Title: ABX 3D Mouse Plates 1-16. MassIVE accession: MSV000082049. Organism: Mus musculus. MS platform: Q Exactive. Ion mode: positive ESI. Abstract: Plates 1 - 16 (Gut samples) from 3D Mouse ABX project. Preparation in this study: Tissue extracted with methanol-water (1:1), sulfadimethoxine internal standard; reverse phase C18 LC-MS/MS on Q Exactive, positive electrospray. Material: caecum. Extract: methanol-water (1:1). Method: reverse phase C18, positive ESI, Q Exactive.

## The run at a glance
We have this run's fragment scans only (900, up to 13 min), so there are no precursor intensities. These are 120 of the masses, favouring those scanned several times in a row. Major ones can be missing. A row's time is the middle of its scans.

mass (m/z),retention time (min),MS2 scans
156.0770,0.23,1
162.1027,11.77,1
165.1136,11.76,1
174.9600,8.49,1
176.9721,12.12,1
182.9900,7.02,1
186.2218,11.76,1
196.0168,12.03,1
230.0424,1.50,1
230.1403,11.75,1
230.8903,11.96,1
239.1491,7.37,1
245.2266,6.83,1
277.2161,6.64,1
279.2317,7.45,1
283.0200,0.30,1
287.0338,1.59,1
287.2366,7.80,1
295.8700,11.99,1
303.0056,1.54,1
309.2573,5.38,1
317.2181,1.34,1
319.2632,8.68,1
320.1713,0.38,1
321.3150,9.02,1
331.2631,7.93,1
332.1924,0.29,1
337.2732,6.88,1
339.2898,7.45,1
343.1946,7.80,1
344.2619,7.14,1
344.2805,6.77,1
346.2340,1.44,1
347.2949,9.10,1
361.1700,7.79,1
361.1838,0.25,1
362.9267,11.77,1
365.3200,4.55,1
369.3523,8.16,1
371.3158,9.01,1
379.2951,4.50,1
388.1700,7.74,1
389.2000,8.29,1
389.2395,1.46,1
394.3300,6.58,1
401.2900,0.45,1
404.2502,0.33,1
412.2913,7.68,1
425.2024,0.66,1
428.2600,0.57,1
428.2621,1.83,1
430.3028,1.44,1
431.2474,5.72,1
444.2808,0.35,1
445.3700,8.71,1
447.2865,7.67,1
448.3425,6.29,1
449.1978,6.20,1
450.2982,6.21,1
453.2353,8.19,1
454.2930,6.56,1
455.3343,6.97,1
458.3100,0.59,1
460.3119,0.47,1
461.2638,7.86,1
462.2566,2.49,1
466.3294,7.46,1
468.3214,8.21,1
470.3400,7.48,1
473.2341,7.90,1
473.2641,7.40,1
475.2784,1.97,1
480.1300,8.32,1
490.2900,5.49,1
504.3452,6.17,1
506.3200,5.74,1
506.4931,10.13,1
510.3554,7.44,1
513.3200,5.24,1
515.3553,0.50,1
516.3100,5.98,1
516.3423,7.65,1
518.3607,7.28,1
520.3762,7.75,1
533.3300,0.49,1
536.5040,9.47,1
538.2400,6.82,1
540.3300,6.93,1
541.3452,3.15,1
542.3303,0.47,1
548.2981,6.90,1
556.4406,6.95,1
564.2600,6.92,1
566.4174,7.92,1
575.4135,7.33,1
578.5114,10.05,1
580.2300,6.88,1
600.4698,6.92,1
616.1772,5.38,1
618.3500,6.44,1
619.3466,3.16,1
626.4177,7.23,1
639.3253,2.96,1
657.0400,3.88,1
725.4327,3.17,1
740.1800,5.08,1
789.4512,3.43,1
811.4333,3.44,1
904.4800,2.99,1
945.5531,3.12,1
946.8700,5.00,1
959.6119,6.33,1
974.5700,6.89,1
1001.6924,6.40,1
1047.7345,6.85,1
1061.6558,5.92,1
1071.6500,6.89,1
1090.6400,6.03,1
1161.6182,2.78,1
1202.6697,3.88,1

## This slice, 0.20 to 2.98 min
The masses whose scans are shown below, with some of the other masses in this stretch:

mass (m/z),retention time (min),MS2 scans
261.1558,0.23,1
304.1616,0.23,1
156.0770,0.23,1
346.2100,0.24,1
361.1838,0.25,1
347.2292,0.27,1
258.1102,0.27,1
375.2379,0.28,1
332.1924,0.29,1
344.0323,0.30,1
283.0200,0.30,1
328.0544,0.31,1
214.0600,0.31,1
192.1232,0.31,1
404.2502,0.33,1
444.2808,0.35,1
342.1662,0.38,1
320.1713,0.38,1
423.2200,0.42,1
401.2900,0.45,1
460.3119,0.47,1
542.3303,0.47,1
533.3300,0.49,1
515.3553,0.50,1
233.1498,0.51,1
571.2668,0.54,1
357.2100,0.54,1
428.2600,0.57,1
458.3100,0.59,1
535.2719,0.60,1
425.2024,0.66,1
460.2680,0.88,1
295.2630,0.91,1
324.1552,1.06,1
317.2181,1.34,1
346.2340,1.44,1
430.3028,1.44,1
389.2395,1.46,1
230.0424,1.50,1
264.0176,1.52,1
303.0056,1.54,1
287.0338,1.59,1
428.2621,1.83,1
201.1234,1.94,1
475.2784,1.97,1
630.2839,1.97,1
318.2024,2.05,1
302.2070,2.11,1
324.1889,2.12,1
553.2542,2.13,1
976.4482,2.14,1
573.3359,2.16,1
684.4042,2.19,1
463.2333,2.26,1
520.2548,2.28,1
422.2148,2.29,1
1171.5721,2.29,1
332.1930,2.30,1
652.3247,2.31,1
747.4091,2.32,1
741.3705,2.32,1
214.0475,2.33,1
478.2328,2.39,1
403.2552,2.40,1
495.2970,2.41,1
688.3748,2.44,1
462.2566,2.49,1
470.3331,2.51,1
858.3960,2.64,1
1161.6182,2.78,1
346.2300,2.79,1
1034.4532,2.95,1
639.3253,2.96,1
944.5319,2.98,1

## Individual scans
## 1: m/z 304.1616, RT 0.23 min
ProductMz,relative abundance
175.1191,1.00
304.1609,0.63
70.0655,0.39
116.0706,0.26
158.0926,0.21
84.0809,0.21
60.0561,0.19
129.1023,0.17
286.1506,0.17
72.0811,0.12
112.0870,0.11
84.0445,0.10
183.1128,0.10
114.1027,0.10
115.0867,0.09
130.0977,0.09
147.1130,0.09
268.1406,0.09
Ion C11H22N5O5+, likely [M+H]+ of C11H21N5O5; structure open. (p = 0.97). Class: Carboxylic acids and derivatives.
Peaks: 70.0655: C4H8N+ | 72.0811: C4H10N+ | 84.0445: C4H6NO+ | 84.0809: C5H10N+ | 112.0870: C5H10N3+ | 114.1027: C5H12N3+ | 115.0867: C5H11N2O+ | 116.0706: C5H10NO2+ | 129.1023: C6H13N2O+ | 130.0977: C5H12N3O+ | 147.1130: C6H15N2O2+ | 158.0926: C6H12N3O2+ | 175.1191: C6H15N4O2+ | 183.1128: C9H15N2O2+ | 268.1406: C11H18N5O3+ | 286.1506: C11H20N5O4+ | 304.1609: C11H22N5O5+ (precursor)
Chance of each structure for C11H21N5O5 [M+H]+: gamma-Glutamylarginine, N=C(N)NCCCC(NC(=O)CCC(N)C(=O)O)C(=O)O (45%) | none of these (55%)

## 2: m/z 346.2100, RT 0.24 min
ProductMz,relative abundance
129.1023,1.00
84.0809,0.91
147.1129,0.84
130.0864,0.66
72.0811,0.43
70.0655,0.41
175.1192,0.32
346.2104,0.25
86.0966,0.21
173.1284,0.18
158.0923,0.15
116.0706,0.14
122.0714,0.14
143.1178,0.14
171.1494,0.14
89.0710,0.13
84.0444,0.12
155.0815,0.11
Tentative composition C14H28N5O5+. (p = 0.70).
Peaks: 70.0655: C4H8N+ | 72.0811: C4H10N+ | 84.0444: C4H6NO+ | 84.0809: C5H10N+ | 86.0966: C5H12N+ | 89.0710: C3H9N2O+ | 116.0706: C5H10NO2+ | 122.0714: C6H8N3+ | 129.1023: C6H13N2O+ | 130.0864: C6H12NO2+ | 143.1178: C7H15N2O+ | 147.1129: C6H15N2O2+ | 155.0815: C7H11N2O2+ | 158.0923: C6H12N3O2+ | 171.1494: C9H19N2O+ | 173.1284: C8H17N2O2+ | 175.1192: C6H15N4O2+ | 346.2104: C14H28N5O5+ (precursor)

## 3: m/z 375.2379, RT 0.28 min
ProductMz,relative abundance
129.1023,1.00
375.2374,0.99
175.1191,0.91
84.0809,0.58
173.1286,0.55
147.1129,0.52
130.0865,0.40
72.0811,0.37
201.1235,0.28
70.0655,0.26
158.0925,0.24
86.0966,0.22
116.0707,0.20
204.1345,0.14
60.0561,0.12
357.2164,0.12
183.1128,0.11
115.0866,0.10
Level 4: C20H30N4O3 | [M+H]+.
Peaks: 70.0655: C4H8N+ | 72.0811: C4H10N+ | 84.0809: C5H10N+ | 86.0966: C5H12N+ | 115.0866: C5H11N2O+ | 116.0707: C5H10NO2+ | 129.1023: C6H13N2O+ | 130.0865: C6H12NO2+ | 147.1129: C6H15N2O2+ | 158.0925: C6H12N3O2+ | 173.1286: C8H17N2O2+ | 175.1191: C6H15N4O2+ | 183.1128: C9H15N2O2+ | 201.1235: C9H17N2O3+ | 204.1345: C8H18N3O3+ | 375.2374: C20H31N4O3+ (precursor)

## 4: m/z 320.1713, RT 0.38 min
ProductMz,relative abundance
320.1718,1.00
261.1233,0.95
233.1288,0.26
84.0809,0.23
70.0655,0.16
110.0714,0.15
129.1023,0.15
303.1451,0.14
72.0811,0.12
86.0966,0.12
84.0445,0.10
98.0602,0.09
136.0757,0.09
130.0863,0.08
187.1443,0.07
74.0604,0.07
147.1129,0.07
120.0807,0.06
The ion is C15H22N5O3+. This ion alone may not settle the call. (p = 0.93).
Peaks: 70.0655: C4H8N+ | 72.0811: C4H10N+ | 74.0604: C3H8NO+ | 84.0445: C4H6NO+ | 84.0809: C5H10N+ | 86.0966: C5H12N+ | 98.0602: C5H8NO+ | 110.0714: C5H8N3+ | 120.0807: C8H10N+ | 129.1023: C6H13N2O+ | 130.0863: C6H12NO2+ | 136.0757: C8H10NO+ | 147.1129: C6H15N2O2+ | 187.1443: C9H19N2O2+ | 233.1288: C13H17N2O2+ | 261.1233: C14H17N2O3+ | 303.1451: C15H19N4O3+ | 320.1718: C15H22N5O3+ (precursor)

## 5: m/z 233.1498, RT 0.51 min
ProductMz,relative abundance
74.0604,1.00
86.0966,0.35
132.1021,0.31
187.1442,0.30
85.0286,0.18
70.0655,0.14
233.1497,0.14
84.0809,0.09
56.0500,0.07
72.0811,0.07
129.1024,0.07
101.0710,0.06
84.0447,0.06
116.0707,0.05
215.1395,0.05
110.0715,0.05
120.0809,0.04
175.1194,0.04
Tentative: Threonylleucine (C10H20N2O4, [M+H]+), CC(C)CC(NC(=O)C(N)C(C)O)C(=O)O, or a close isomer. The spectrum does not separate it from Thr-Ile (CCC(C)C(NC(=O)C(N)C(C)O)C(=O)O). Compound class: Organic acids and derivatives / Carboxylic acids and derivatives.
Peaks: 56.0500: C3H6N+ | 70.0655: C4H8N+ | 72.0811: C4H10N+ | 74.0604: C3H8NO+ | 84.0447: C4H6NO+ | 84.0809: C5H10N+ | 85.0286: C4H5O2+ | 86.0966: C5H12N+ | 101.0710: C4H9N2O+ | 132.1021: C6H14NO2+ | 187.1442: C9H19N2O2+ | 215.1395: C10H19N2O3+ | 233.1497: C10H21N2O4+ (precursor)

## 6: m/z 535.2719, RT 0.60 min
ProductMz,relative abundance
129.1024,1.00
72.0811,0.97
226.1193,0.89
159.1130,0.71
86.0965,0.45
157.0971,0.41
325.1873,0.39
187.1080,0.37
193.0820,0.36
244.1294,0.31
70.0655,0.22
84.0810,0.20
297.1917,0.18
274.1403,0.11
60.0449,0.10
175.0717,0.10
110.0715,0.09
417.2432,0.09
Ion C21H39N6O10+, likely [M+H]+ of C21H38N6O10; structure open. (p = 0.95). Class: Polypeptides.
Peaks: 60.0449: C2H6NO+ | 70.0655: C4H8N+ | 72.0811: C4H10N+ | 84.0810: C5H10N+ | 86.0965: C5H12N+ | 110.0715: C5H8N3+ | 129.1024: C6H13N2O+ | 157.0971: C7H13N2O2+ | 159.1130: C7H15N2O2+ | 175.0717: C6H11N2O4+ | 187.1080: C8H15N2O3+ | 193.0820: C6H13N2O5+ | 226.1193: C10H16N3O3+ | 244.1294: C10H18N3O4+ | 274.1403: C11H20N3O5+

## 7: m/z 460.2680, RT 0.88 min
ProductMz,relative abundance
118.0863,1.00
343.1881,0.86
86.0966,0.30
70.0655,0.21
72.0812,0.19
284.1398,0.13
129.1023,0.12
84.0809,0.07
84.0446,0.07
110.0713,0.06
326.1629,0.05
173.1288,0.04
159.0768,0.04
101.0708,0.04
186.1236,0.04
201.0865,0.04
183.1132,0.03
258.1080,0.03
Low-mass fragments fit 129.1023 C6H13N2O+, 118.0863 C5H12NO2+, 110.0713 C5H8N3+, 86.0966 C5H12N+, 84.0809 C5H10N+, 84.0446 C4H6NO+, 72.0812 C4H10N+, 70.0655 C4H8N+. Formula: undetermined. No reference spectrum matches.

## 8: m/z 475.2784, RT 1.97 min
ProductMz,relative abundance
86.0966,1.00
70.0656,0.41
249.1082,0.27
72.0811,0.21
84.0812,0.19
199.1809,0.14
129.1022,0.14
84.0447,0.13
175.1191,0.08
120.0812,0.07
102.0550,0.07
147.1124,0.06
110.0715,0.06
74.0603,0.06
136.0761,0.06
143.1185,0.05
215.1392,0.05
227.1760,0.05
Tentative composition C21H39N4O8+. This scan alone may not settle the call. (p = 0.69).
Peaks: 70.0656: C4H8N+ | 72.0811: C4H10N+ | 74.0603: C3H8NO+ | 84.0447: C4H6NO+ | 84.0812: C5H10N+ | 86.0966: C5H12N+ | 102.0550: C4H8NO2+ | 110.0715: C5H8N3+ | 120.0812: C8H10N+ | 129.1022: C6H13N2O+ | 136.0761: C8H10NO+ | 143.1185: C7H15N2O+ | 147.1124: C6H15N2O2+ | 175.1191: C6H15N4O2+ | 199.1809: C11H23N2O+ | 215.1392: C10H19N2O3+ | 227.1760: C12H23N2O2+ | 249.1082: C9H17N2O6+
Chance of each structure for C21H38N4O8 [M+H]+: CCC(C)C(N)C(=O)NC(CC(C)C)C(=O)NC(C(=O)NC(CCC(=O)O)C(=O)O)C(C)O (9%) | CCC(C)C(N)C(=O)NC(C(=O)NC(C(=O)NC(CCC(=O)O)C(=O)O)C(C)O)C(C)CC (in silico) (5%) | none of these (86%)

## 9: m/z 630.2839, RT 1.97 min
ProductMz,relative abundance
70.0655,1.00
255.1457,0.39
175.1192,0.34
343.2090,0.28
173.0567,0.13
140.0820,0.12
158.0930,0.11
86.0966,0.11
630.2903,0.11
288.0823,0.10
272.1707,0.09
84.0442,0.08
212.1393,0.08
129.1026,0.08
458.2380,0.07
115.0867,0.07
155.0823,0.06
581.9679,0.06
Ion C24H40N9O11+, likely [M+H]+ of C24H39N9O11; structure open. (p = 0.80).
Peaks: 70.0655: C4H8N+ | 84.0442: C4H6NO+ | 86.0966: C5H12N+ | 115.0867: C5H11N2O+ | 129.1026: C6H13N2O+ | 140.0820: C6H10N3O+ | 155.0823: C7H11N2O2+ | 158.0930: C6H12N3O2+ | 175.1192: C6H15N4O2+ | 212.1393: C10H18N3O2+ | 255.1457: C11H19N4O3+ | 630.2903: C24H40N9O11+ (precursor)

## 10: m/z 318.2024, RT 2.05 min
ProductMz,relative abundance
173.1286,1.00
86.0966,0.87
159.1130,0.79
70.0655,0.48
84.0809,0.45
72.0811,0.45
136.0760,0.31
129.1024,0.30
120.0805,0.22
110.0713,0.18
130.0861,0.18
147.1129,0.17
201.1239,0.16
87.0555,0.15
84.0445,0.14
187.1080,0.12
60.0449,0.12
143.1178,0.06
Ion C14H28N3O5+, likely [M+H]+ of C14H27N3O5; structure open. (p = 0.94). Class: Carboxylic acids and derivatives.
Peaks: 60.0449: C2H6NO+ | 70.0655: C4H8N+ | 72.0811: C4H10N+ | 84.0445: C4H6NO+ | 84.0809: C5H10N+ | 86.0966: C5H12N+ | 87.0555: C3H7N2O+ | 110.0713: C5H8N3+ | 120.0805: C8H10N+ | 129.1024: C6H13N2O+ | 130.0861: C6H12NO2+ | 136.0760: C8H10NO+ | 143.1178: C7H15N2O+ | 147.1129: C6H15N2O2+ | 159.1130: C7H15N2O2+ | 173.1286: C8H17N2O2+ | 187.1080: C8H15N2O3+ | 201.1239: C9H17N2O3+
Chance of each structure for C14H27N3O5 [M+H]+: Ser-Val-Ile, CCC(C)C(NC(=O)C(NC(=O)C(N)CO)C(C)C)C(=O)O (20%) | Ser-Val-Leu, CC(C)CC(NC(=O)C(NC(=O)C(N)CO)C(C)C)C(=O)O (15%) | Ser-Leu-Val, CC(C)CC(NC(=O)C(N)CO)C(=O)NC(C(=O)O)C(C)C (7%) | none of these (58%)

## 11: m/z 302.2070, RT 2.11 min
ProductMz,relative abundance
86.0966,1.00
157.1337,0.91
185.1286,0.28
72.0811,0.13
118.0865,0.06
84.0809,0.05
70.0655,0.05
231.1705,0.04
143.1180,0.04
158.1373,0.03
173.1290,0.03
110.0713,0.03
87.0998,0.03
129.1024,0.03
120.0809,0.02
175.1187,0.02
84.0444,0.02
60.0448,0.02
Tentatively Ala-Ile-Val, CCC(C)C(NC(=O)C(C)N)C(=O)NC(C(=O)O)C(C)C or a related isomer (C14H27N3O4, [M+H]+). (p = 0.58).
Peaks: 70.0655: C4H8N+ | 72.0811: C4H10N+ | 84.0809: C5H10N+ | 86.0966: C5H12N+ | 118.0865: C5H12NO2+ | 143.1180: C7H15N2O+ | 157.1337: C8H17N2O+ | 185.1286: C9H17N2O2+ | 231.1705: C11H23N2O3+

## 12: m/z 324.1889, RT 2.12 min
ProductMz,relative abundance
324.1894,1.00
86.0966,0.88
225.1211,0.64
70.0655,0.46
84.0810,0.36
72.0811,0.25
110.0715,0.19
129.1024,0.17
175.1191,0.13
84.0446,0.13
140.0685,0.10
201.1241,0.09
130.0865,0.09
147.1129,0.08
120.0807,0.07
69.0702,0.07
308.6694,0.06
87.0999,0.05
Elutes with scan 11, and together they fit one molecule, C14H27N3O4, as [M+H]+ there and [M+Na]+ here. The ion is then C14H27N3NaO4+.
Peaks: 69.0702: C5H9+ | 70.0655: C4H8N+ | 72.0811: C4H10N+ | 84.0446: C4H6NO+ | 84.0810: C5H10N+ | 86.0966: C5H12N+ | 110.0715: C5H8N3+ | 120.0807: C8H10N+ | 129.1024: C6H13N2O+ | 130.0865: C6H12NO2+ | 140.0685: C5H11NNaO2+ | 147.1129: C6H15N2O2+ | 201.1241: C9H17N2O3+ | 225.1211: C9H18N2NaO3+ | 324.1894: C14H27N3NaO4+ (precursor)

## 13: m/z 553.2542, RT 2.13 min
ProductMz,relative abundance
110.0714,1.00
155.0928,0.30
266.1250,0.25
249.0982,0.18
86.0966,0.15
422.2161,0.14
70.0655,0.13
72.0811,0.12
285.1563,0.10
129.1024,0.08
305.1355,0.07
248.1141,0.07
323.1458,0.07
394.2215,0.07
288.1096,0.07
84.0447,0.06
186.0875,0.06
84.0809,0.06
Tentative composition C23H37N8O6S+. (p = 0.83).
Peaks: 70.0655: C4H8N+ | 72.0811: C4H10N+ | 84.0447: C4H6NO+ | 84.0809: C5H10N+ | 86.0966: C5H12N+ | 110.0714: C5H8N3+ | 129.1024: C6H13N2O+ | 155.0928: C6H11N4O+ | 186.0875: C7H12N3O3+ | 249.0982: C11H13N4O3+ | 266.1250: C11H16N5O3+ | 422.2161: C18H28N7O5+

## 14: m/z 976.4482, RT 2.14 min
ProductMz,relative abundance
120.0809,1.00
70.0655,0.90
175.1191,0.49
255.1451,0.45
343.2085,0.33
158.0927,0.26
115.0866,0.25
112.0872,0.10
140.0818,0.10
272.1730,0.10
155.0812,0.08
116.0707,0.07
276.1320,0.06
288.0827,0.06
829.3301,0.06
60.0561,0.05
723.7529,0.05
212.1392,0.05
Tentatively CC(N)C(=O)NCC(=O)NC(Cc1ccccc1)C(=O)NC(C)C(=O)NCC(=O)NC(CC(=O)O)C(=O)NC(CC(=O)O)C(=O)NC(C)C(=O)N1CCCC1C(=O)NC(CCCN=C(N)N)C(=O)O or a related isomer (C41H61N13O15, [M+H]+). (p = 0.51).
Peaks: 70.0655: C4H8N+ | 112.0872: C5H10N3+ | 115.0866: C5H11N2O+ | 116.0707: C5H10NO2+ | 120.0809: C8H10N+ | 140.0818: C6H10N3O+ | 155.0812: C7H11N2O2+ | 158.0927: C6H12N3O2+ | 175.1191: C6H15N4O2+ | 212.1392: C10H18N3O2+ | 272.1730: C11H22N5O3+ | 276.1320: C10H14N9O+ | 288.0827: C10H14N3O7+ | 829.3301: C39H45N10O11+
Chance of each structure for C41H61N13O15 [M+H]+: CC(N)C(=O)NCC(=O)NC(Cc1ccccc1)C(=O)NC(C)C(=O)NCC(=O)NC(CC(=O)O)C(=O)NC(CC(=O)O)C(=O)NC(C)C(=O)N1CCCC1C(=O)NC(CCCN=C(N)N)C(=O)O (29%) | none of these (71%)

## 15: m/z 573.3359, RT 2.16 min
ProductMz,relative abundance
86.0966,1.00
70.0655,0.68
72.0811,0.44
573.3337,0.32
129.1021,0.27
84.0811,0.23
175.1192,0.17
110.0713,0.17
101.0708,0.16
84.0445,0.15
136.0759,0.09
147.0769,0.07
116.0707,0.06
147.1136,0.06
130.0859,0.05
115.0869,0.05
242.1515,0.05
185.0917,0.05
Tentative composition C24H45N8O8+. (p = 0.64).
Peaks: 70.0655: C4H8N+ | 72.0811: C4H10N+ | 84.0445: C4H6NO+ | 84.0811: C5H10N+ | 86.0966: C5H12N+ | 101.0708: C4H9N2O+ | 110.0713: C5H8N3+ | 115.0869: C5H11N2O+ | 116.0707: C5H10NO2+ | 129.1021: C6H13N2O+ | 130.0859: C6H12NO2+ | 136.0759: C8H10NO+ | 147.0769: C5H11N2O3+ | 147.1136: C6H15N2O2+ | 175.1192: C6H15N4O2+ | 185.0917: C8H13N2O3+ | 573.3337: C24H45N8O8+ (precursor)

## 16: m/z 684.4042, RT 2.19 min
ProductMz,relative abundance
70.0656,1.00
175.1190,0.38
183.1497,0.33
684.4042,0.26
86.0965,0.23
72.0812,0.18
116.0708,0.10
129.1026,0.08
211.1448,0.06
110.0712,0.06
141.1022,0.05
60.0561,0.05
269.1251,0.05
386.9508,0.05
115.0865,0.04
Ion C30H54N9O9+, likely [M+H]+ of C30H53N9O9; structure open. (p = 0.84). Class: Polypeptides.
Peaks: 70.0656: C4H8N+ | 72.0812: C4H10N+ | 86.0965: C5H12N+ | 110.0712: C5H8N3+ | 115.0865: C5H11N2O+ | 116.0708: C5H10NO2+ | 129.1026: C6H13N2O+ | 141.1022: C7H13N2O+ | 175.1190: C6H15N4O2+ | 183.1497: C10H19N2O+ | 211.1448: C11H19N2O2+ | 684.4042: C30H54N9O9+ (precursor)

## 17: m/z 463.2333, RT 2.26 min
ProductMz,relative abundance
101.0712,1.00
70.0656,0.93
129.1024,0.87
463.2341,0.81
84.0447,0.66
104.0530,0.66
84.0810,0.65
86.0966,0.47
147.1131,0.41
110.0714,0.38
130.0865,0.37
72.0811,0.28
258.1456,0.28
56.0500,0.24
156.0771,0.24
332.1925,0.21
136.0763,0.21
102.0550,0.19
Low-mass fragments fit 156.0771 C6H10N3O2+, 147.1131 C6H15N2O2+, 136.0763 C8H10NO+, 130.0865 C6H12NO2+, 129.1024 C6H13N2O+, 110.0714 C5H8N3+, 102.0550 C4H8NO2+, 101.0712 C4H9N2O+, 86.0966 C5H12N+, 84.0810 C5H10N+, 84.0447 C4H6NO+, 72.0811 C4H10N+, 70.0656 C4H8N+, 56.0500 C3H6N+. Formula candidates: C18H35N6O6S+, score 0.24. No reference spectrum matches.

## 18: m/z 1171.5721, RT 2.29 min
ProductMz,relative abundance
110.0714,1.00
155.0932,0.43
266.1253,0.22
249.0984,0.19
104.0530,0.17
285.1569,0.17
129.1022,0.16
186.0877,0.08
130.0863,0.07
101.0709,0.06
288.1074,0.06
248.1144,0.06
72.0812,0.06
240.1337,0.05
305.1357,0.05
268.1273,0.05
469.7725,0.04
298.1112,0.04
Low-mass fragments fit 155.0932 C6H11N4O+, 130.0863 C6H12NO2+, 129.1022 C6H13N2O+, 110.0714 C5H8N3+, 101.0709 C4H9N2O+, 72.0812 C4H10N+. Formula: undetermined. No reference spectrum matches.

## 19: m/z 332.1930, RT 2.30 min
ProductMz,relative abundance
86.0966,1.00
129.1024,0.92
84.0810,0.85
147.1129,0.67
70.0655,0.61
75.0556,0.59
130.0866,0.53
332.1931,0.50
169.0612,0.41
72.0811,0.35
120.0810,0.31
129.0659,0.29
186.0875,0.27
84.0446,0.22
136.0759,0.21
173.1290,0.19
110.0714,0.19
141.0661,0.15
The ion is C13H26N5O5+. (p = 0.95). Class: Polypeptides. This scan alone may not settle the call.
Peaks: 70.0655: C4H8N+ | 72.0811: C4H10N+ | 75.0556: C2H7N2O+ | 84.0446: C4H6NO+ | 84.0810: C5H10N+ | 86.0966: C5H12N+ | 110.0714: C5H8N3+ | 120.0810: C8H10N+ | 129.0659: C5H9N2O2+ | 129.1024: C6H13N2O+ | 130.0866: C6H12NO2+ | 136.0759: C8H10NO+ | 141.0661: C6H9N2O2+ | 147.1129: C6H15N2O2+ | 169.0612: C7H9N2O3+ | 173.1290: C8H17N2O2+ | 186.0875: C7H12N3O3+ | 332.1931: C13H26N5O5+ (precursor)

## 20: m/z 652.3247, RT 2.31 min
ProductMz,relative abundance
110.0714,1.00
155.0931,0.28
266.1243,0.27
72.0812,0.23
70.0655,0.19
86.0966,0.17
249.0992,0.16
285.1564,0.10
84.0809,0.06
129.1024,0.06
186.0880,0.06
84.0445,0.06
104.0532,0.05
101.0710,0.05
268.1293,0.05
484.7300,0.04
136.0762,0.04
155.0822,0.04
Low-mass fragments fit 155.0931 C6H11N4O+, 129.1024 C6H13N2O+, 110.0714 C5H8N3+, 101.0710 C4H9N2O+, 86.0966 C5H12N+, 84.0809 C5H10N+, 84.0445 C4H6NO+, 72.0812 C4H10N+, 70.0655 C4H8N+. Formula: undetermined. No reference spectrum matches.

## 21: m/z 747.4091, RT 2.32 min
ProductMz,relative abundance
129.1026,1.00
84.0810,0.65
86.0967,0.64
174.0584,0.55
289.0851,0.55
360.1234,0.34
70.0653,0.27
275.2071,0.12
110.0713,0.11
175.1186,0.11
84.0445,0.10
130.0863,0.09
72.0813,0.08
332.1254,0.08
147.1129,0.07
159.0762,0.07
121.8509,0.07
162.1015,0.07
Tentative composition C32H59N8O10S+. (p = 0.77). Class: Polypeptides.
Peaks: 70.0653: C4H8N+ | 72.0813: C4H10N+ | 84.0445: C4H6NO+ | 84.0810: C5H10N+ | 86.0967: C5H12N+ | 110.0713: C5H8N3+ | 129.1026: C6H13N2O+ | 130.0863: C6H12NO2+ | 147.1129: C6H15N2O2+ | 159.0762: C6H11N2O3+ | 174.0584: C7H12NO2S+ | 175.1186: C6H15N4O2+

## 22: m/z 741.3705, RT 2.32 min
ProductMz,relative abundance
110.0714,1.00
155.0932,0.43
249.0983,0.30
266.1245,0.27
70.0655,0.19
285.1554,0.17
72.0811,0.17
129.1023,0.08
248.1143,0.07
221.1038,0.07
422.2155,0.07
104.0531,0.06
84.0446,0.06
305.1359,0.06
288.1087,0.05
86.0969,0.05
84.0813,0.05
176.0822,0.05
Ion C31H53N10O9S+, likely [M+H]+ of C31H52N10O9S; structure open. (p = 0.80). Class: Carboxylic acids and derivatives.
Peaks: 70.0655: C4H8N+ | 72.0811: C4H10N+ | 84.0446: C4H6NO+ | 84.0813: C5H10N+ | 86.0969: C5H12N+ | 104.0531: C4H10NS+ | 110.0714: C5H8N3+ | 129.1023: C6H13N2O+ | 155.0932: C6H11N4O+ | 176.0822: C9H10N3O+ | 248.1143: C11H14N5O2+

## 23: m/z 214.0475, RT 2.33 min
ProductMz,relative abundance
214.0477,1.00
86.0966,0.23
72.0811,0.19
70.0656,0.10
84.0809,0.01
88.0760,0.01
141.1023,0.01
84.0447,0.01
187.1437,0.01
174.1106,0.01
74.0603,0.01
Tentative composition C10H9NNaO3+. This spectrum alone may not be enough to confirm it.

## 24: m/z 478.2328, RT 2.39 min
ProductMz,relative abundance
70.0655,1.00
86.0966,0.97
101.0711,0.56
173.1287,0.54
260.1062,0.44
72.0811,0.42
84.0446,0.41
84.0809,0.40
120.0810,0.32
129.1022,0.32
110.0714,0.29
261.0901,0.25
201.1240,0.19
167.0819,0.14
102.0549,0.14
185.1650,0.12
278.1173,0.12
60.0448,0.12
Ion C19H36N5O7S+, likely [M+H]+ of C19H35N5O7S; structure open. This scan alone may not settle the call. (p = 0.92).
Peaks: 60.0448: C2H6NO+ | 70.0655: C4H8N+ | 72.0811: C4H10N+ | 84.0446: C4H6NO+ | 84.0809: C5H10N+ | 86.0966: C5H12N+ | 101.0711: C4H9N2O+ | 102.0549: C4H8NO2+ | 110.0714: C5H8N3+ | 120.0810: C8H10N+ | 129.1022: C6H13N2O+ | 167.0819: C8H11N2O2+ | 173.1287: C8H17N2O2+ | 185.1650: C10H21N2O+ | 201.1240: C9H17N2O3+ | 260.1062: C10H18N3O3S+ | 261.0901: C10H17N2O4S+ | 278.1173: C10H20N3O4S+
Chance of each structure for C19H35N5O7S [M+H]+: CSCCC(NC(=O)C(CCC(N)=O)NC(=O)C(CC(C)C)NC(=O)C(N)CO)C(=O)O (in silico) (7%) | CCC(C)C(NC(=O)C(N)CO)C(=O)NC(CCC(N)=O)C(=O)NC(CCSC)C(=O)O (in silico) (6%) | none of these (87%)

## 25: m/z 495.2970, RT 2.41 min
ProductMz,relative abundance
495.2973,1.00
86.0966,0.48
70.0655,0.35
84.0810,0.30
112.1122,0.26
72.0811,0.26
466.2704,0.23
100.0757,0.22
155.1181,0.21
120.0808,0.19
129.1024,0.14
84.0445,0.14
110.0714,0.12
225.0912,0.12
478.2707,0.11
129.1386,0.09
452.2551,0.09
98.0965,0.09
Ion C28H39N4O4+, likely [M+H]+ of C28H38N4O4; structure open. (p = 0.80).
Peaks: 70.0655: C4H8N+ | 72.0811: C4H10N+ | 84.0445: C4H6NO+ | 84.0810: C5H10N+ | 86.0966: C5H12N+ | 98.0965: C6H12N+ | 100.0757: C5H10NO+ | 110.0714: C5H8N3+ | 112.1122: C7H14N+ | 120.0808: C8H10N+ | 129.1024: C6H13N2O+ | 129.1386: C7H17N2+ | 155.1181: C8H15N2O+ | 225.0912: C15H13O2+ | 452.2551: C26H34N3O4+ | 466.2704: C27H36N3O4+ | 478.2707: C28H36N3O4+ | 495.2973: C28H39N4O4+ (precursor)
Chance of each structure for C28H38N4O4 [M+H]+: O=C1CC2NCCCNCCCCN(CCCN1)C(=O)CCc1ccc(O)c(c1)Oc1ccc2cc1 (in silico) (17%) | none of these (83%)

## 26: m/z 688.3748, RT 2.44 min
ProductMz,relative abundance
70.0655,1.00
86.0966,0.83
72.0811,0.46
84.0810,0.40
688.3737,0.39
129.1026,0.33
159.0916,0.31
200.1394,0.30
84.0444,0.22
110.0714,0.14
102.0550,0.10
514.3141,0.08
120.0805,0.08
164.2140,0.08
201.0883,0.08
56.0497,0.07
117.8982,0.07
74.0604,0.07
Ion C30H51N9NaO8+, likely [M+Na]+ of C30H51N9O8; structure open. This ion alone may not settle the call. (p = 0.75).
Peaks: 56.0497: C3H6N+ | 70.0655: C4H8N+ | 72.0811: C4H10N+ | 74.0604: C3H8NO+ | 84.0444: C4H6NO+ | 84.0810: C5H10N+ | 86.0966: C5H12N+ | 102.0550: C4H8NO2+ | 110.0714: C5H8N3+ | 120.0805: C8H10N+ | 129.1026: C6H13N2O+ | 159.0916: C10H11N2+ | 200.1394: C9H18N3O2+ | 688.3737: C30H51N9NaO8+ (precursor)

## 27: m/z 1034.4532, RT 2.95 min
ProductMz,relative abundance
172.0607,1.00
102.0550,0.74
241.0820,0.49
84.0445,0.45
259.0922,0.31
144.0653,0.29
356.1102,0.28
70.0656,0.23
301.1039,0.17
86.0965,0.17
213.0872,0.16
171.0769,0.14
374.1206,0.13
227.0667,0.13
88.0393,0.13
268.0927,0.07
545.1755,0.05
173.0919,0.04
Low-mass fragments fit 171.0769 C7H11N2O3+, 144.0653 C6H10NO3+, 102.0550 C4H8NO2+, 88.0393 C3H6NO2+, 86.0965 C5H12N+, 84.0445 C4H6NO+, 70.0656 C4H8N+. Formula: undetermined. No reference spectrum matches.

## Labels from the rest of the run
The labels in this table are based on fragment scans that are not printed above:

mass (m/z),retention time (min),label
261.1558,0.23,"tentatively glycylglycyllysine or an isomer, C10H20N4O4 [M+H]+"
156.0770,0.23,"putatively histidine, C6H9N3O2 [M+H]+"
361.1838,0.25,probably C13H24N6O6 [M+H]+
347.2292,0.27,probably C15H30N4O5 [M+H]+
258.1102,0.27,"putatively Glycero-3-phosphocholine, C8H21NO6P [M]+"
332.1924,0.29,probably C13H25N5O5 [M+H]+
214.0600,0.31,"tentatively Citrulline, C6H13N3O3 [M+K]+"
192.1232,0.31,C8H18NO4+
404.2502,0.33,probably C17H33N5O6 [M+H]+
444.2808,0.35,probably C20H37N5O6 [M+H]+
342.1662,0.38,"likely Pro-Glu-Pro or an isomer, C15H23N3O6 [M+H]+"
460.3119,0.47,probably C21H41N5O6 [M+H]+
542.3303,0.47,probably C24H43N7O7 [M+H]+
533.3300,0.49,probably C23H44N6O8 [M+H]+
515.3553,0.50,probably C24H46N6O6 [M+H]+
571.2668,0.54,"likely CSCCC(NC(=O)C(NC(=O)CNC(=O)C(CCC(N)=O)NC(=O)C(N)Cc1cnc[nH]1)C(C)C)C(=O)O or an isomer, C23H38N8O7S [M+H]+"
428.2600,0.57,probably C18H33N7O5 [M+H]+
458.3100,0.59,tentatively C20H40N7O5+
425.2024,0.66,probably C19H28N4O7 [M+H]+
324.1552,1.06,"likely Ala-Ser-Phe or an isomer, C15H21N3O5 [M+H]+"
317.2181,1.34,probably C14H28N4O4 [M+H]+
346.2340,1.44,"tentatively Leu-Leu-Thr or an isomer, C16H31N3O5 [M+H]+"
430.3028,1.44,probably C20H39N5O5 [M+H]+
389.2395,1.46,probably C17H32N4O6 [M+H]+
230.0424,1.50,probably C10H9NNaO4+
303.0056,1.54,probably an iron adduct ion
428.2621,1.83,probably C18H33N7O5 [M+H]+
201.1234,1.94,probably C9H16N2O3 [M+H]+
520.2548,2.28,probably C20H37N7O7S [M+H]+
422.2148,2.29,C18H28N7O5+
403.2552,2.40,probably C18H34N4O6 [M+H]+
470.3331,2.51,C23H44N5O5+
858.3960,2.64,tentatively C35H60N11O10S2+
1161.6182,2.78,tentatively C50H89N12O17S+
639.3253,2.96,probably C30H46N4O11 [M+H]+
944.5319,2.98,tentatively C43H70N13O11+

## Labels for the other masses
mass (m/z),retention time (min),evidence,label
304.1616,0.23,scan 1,probably C11H21N5O5 [M+H]+
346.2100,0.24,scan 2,tentatively C14H28N5O5+
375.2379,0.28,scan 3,probably C20H30N4O3 [M+H]+
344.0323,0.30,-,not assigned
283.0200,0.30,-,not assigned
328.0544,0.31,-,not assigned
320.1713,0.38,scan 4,probably C15H22N5O3+
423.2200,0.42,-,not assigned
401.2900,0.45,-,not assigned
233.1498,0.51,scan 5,"tentatively Threonylleucine or an isomer, C10H20N2O4 [M+H]+"
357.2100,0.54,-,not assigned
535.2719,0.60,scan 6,probably C21H38N6O10 [M+H]+
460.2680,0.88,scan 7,not assigned
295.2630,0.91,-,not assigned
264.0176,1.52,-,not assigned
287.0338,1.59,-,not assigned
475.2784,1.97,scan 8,tentatively C21H39N4O8+
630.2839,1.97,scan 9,probably C24H39N9O11 [M+H]+
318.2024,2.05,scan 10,probably C14H27N3O5 [M+H]+
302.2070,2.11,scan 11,"tentatively Ala-Ile-Val or an isomer, C14H27N3O4 [M+H]+"
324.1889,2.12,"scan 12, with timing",probably [M+Na]+ of the molecule that gives 302.2070 (tentatively Ala-Ile-Val or an isomer)
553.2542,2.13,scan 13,tentatively C23H37N8O6S+
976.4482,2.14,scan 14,"tentatively CC(N)C(=O)NCC(=O)NC(Cc1ccccc1)C(=O)NC(C)C(=O)NCC(=O)NC(CC(=O)O)C(=O)NC(CC(=O)O)C(=O)NC(C)C(=O)N1CCCC1C(=O)NC(CCCN=C(N)N)C(=O)O or an isomer, C41H61N13O15 [M+H]+"
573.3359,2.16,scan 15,tentatively C24H45N8O8+
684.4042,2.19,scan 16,probably C30H53N9O9 [M+H]+
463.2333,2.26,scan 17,not assigned
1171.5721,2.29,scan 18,not assigned
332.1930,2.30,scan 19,probably C13H26N5O5+
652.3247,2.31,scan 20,not assigned
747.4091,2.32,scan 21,tentatively C32H59N8O10S+
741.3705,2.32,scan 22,probably C31H52N10O9S [M+H]+
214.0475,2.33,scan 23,tentatively C10H9NNaO3+
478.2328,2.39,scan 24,probably C19H35N5O7S [M+H]+
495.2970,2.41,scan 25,probably C28H38N4O4 [M+H]+
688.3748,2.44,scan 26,probably C30H51N9O8 [M+Na]+
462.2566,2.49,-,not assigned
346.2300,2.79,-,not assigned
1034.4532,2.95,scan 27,not assigned

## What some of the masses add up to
- At 2.11 min, 2 masses probably come from one molecule, tentatively Ala-Ile-Val or an isomer (C14H27N3O4): 302.2070 [M+H]+ and 324.1889 [M+Na]+.